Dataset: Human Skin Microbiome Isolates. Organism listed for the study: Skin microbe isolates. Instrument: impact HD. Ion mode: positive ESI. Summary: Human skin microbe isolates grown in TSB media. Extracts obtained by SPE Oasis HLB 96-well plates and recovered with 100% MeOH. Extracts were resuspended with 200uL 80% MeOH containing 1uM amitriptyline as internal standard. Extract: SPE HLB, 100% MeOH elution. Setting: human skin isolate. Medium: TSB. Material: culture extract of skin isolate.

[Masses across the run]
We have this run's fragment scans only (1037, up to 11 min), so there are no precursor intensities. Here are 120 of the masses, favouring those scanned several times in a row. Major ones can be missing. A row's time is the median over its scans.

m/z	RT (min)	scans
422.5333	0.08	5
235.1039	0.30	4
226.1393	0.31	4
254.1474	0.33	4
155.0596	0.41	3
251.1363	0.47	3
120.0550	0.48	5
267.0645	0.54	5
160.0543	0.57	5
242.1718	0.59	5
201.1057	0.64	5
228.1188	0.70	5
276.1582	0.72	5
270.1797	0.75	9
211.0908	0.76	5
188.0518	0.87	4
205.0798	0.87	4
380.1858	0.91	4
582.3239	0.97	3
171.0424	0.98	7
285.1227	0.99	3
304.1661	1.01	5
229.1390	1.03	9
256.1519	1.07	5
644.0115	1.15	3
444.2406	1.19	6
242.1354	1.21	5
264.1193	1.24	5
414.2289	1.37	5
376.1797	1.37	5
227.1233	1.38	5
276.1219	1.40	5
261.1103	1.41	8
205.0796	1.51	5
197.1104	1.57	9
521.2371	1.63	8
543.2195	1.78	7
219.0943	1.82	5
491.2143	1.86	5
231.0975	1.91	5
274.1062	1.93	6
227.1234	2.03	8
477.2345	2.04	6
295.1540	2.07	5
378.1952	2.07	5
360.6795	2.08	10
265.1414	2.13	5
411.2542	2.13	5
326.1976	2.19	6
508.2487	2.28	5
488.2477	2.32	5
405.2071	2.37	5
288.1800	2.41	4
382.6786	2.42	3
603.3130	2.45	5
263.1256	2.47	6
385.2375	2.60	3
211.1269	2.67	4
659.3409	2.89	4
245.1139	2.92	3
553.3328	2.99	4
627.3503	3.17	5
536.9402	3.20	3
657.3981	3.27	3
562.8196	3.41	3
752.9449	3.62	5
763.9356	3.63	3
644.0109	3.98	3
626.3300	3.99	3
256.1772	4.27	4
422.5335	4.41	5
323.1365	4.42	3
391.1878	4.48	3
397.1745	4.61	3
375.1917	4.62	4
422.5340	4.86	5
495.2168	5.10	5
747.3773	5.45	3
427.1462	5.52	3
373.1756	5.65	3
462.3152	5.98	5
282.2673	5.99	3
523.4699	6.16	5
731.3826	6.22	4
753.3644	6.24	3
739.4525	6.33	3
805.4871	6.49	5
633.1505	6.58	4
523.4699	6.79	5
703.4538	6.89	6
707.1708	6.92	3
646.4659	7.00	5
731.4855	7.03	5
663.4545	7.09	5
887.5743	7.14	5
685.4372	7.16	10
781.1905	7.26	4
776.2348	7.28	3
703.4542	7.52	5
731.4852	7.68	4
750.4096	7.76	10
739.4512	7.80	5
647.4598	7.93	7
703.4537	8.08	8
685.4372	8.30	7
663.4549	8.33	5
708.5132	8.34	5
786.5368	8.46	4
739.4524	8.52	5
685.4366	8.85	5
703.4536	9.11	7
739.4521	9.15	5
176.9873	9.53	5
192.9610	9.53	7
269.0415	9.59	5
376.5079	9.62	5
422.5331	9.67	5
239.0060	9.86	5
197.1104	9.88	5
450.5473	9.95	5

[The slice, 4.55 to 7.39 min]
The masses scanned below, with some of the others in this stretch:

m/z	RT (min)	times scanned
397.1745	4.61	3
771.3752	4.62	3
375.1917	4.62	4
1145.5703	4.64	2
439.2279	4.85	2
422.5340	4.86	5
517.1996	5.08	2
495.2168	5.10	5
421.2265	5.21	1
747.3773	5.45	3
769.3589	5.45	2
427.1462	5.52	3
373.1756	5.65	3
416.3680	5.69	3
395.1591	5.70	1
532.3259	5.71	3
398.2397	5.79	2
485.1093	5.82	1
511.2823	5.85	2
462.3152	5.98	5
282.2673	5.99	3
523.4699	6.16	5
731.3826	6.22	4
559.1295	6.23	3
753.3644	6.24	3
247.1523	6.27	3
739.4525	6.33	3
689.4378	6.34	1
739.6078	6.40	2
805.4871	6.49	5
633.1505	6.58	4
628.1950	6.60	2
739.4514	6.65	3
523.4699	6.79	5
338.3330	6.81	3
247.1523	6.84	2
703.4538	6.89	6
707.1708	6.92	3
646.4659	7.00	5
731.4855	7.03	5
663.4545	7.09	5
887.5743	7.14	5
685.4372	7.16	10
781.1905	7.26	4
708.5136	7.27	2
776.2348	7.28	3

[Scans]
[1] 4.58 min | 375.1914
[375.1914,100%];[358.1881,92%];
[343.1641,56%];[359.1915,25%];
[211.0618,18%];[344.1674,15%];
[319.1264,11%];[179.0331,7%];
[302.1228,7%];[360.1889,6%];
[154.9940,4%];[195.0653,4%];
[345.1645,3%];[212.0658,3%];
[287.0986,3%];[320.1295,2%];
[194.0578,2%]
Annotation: Best ion formula, uncertain: C20H27N2O5+. This ion alone may not settle the call. Confidence 0.57.
Annotated peaks: 179.0331: C9H7O4+; 343.1641: C19H23N2O4+; 358.1881: C20H26N2O4+•; 375.1914: precursor

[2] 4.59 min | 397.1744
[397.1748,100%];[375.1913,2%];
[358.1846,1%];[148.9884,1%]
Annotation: Best ion formula, uncertain: C20H26N2NaO5+. A better scan would help confirm this.

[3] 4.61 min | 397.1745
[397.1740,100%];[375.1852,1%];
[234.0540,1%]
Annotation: Best ion formula, uncertain: C20H26N2NaO5+. A better scan would help confirm this.

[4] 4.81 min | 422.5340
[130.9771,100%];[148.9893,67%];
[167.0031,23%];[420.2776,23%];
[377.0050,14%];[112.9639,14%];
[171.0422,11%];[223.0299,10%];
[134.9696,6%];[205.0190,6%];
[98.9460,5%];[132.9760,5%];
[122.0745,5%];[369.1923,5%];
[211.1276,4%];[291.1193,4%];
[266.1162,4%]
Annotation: Likely inorganic or metal-containing ion. Confidence 0.80.

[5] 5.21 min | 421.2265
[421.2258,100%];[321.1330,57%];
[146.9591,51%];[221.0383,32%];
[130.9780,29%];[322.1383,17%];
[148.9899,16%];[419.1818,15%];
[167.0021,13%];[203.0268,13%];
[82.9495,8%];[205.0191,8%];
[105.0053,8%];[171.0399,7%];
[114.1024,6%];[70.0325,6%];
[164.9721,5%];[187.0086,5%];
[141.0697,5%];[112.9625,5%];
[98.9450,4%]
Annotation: Fragments with one fitting formula: 171.0399 C6H7N2O4+, 141.0697 C11H9+, 114.1024 C5H12N3+. No formula scored well. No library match.

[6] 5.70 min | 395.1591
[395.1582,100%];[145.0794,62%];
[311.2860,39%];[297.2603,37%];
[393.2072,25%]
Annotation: Best ion formula, uncertain: C20H24N2NaO5+. A better scan would help confirm this. Much of the strong signal is not assigned to this ion.

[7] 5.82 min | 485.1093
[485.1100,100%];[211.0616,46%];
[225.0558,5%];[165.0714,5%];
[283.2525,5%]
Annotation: Likely siloxane background ion. A better scan would help confirm this. Confidence 0.93.

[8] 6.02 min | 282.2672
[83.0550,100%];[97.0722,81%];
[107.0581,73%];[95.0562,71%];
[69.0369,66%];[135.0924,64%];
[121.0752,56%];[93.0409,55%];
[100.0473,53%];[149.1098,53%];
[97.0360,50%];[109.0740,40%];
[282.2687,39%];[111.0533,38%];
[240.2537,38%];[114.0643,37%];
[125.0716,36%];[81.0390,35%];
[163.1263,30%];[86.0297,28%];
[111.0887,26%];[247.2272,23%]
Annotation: No formula scored well. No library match.

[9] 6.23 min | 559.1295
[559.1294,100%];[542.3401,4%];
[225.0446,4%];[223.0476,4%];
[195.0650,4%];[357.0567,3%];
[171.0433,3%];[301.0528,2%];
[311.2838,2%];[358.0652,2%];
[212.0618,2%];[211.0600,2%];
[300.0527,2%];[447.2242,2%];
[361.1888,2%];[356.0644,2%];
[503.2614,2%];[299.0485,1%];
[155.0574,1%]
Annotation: Best ion formula, uncertain: C26H25ClN6NaO3S+. A better scan would help confirm this. Confidence 0.69.
Annotated peaks: 212.0618: C6H15ClN3OS+; 361.1888: C21H23N5O+•; 559.1294: precursor
Structure candidates for C26H25ClN6O3S [M+Na]+, most likely first: N#CCCN(C1CCCC1)S(=O)(=O)c1ccc(Nc2ncc3c(n2)-c2ccc(Cl)cc2NC(=O)C3)cc1 (8%); [C-]#[N+]CCN(C1CCCC1)S(=O)(=O)c1ccc(Nc2ncc3c(n2)-c2ccc(Cl)cc2NC(=O)C3)cc1 (3%); other (89%)

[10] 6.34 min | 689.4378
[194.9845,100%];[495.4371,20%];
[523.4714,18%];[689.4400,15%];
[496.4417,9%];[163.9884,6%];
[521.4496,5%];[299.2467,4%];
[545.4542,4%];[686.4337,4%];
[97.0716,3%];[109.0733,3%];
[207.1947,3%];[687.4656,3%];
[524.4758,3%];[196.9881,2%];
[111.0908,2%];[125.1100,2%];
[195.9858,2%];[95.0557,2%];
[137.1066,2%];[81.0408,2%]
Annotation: Best ion formula, uncertain: C34H67NaO10P+. Confidence 0.64.
Annotated peaks: 495.4371: C29H60NaO4+; 689.4400: precursor

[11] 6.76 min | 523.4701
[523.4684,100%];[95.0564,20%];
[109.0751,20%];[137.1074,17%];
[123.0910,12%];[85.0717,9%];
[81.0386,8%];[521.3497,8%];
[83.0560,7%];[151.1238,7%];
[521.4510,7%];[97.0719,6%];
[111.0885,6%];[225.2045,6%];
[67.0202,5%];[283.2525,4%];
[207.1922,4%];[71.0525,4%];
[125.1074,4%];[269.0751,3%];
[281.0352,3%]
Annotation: Fragments with one fitting formula: 137.1074 C8H13N2+, 125.1074 C7H13N2+. No formula scored well. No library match.

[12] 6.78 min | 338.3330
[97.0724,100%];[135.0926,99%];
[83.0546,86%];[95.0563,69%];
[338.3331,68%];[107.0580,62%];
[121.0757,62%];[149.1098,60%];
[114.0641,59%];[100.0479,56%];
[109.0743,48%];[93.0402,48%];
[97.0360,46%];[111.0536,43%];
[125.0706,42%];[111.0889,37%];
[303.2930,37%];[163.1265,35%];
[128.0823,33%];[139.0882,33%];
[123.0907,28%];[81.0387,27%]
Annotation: Fragments with one fitting formula: 128.0823 C5H10N3O+, 125.0706 C6H9N2O+, 121.0757 C7H9N2+. No formula scored well. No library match.

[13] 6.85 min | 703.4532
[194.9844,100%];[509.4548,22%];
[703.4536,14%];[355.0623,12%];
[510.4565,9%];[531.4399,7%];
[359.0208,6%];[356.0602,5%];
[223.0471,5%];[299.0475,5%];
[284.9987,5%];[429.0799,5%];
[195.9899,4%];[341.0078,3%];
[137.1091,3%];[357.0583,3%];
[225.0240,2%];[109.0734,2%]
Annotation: Best ion formula, uncertain: C35H69NaO10P+.
Annotated peaks: 284.9987: C5H11NaO10P+; 703.4536: precursor

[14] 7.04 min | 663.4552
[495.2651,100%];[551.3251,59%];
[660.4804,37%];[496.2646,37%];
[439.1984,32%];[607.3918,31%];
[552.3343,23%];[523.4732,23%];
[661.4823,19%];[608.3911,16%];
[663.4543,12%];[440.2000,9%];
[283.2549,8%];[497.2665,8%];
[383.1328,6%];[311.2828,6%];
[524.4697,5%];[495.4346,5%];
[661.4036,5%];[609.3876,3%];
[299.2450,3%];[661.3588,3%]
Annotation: Ion formula C42H64O4P+; adduct and structure open. A better scan would help confirm this.

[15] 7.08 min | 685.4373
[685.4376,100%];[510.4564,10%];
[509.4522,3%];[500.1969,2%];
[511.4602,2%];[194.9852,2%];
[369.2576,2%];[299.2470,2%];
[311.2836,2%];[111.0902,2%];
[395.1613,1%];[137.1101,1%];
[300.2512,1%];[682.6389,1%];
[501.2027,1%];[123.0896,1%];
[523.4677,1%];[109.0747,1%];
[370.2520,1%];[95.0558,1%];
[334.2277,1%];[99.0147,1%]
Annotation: Best ion formula, uncertain: C37H67O7P2+. A better scan would help confirm this.

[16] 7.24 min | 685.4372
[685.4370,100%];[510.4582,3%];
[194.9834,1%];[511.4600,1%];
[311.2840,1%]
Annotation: Best ion formula, uncertain: C37H67O7P2+. A better scan would help confirm this.

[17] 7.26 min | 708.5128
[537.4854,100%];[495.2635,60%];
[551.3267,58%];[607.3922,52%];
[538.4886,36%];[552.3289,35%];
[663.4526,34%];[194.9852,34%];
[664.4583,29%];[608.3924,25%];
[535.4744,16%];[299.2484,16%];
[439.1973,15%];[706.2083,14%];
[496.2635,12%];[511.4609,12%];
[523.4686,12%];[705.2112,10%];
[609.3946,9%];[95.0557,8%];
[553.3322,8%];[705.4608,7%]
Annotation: Neutral losses: C2H7N to 663.4526. No formula scored well. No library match.

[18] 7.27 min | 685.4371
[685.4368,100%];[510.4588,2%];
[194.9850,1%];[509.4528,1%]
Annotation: Best ion formula, uncertain: C37H67O7P2+. A better scan would help confirm this.

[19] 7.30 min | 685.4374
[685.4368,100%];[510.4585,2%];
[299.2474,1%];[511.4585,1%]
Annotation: Best ion formula, uncertain: C37H67O7P2+. A better scan would help confirm this.

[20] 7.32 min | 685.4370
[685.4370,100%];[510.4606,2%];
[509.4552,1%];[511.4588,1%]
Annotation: Best ion formula, uncertain: C37H67O7P2+. A better scan would help confirm this.

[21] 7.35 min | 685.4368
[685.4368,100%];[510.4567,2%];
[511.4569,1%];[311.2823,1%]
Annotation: Best ion formula, uncertain: C37H67O7P2+. A better scan would help confirm this. Confidence 0.87.

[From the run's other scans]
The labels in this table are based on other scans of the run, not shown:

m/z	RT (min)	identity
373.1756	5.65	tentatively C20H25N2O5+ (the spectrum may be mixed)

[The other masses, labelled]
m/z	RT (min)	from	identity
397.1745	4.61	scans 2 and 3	tentatively C20H26N2NaO5+
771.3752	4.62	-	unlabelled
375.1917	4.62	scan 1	tentatively C20H27N2O5+
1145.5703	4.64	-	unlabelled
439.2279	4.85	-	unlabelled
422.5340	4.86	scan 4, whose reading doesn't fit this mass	unlabelled
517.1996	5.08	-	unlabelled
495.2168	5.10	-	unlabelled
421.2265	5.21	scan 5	unlabelled
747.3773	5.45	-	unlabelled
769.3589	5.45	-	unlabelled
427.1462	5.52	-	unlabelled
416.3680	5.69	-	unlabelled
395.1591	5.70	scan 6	tentatively C20H24N2NaO5+ (the spectrum may be mixed)
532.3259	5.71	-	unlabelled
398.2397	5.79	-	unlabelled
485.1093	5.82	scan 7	probably a siloxane background ion
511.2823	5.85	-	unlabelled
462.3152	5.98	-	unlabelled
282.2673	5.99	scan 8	unlabelled
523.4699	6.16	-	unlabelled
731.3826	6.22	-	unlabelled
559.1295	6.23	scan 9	tentatively C26H25ClN6NaO3S+
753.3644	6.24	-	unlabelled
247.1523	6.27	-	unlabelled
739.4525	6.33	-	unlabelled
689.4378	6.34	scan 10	tentatively C34H67NaO10P+
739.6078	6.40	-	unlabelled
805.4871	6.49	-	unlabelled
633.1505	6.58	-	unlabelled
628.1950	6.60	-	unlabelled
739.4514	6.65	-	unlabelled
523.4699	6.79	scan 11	unlabelled
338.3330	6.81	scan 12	unlabelled
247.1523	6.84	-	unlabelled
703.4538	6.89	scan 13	tentatively C35H69NaO10P+
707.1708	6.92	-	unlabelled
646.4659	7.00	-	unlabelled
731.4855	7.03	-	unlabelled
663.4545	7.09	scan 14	probably C42H64O4P+
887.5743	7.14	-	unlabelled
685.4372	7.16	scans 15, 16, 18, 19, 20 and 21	tentatively C37H67O7P2+
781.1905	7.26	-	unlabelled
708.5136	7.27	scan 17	unlabelled
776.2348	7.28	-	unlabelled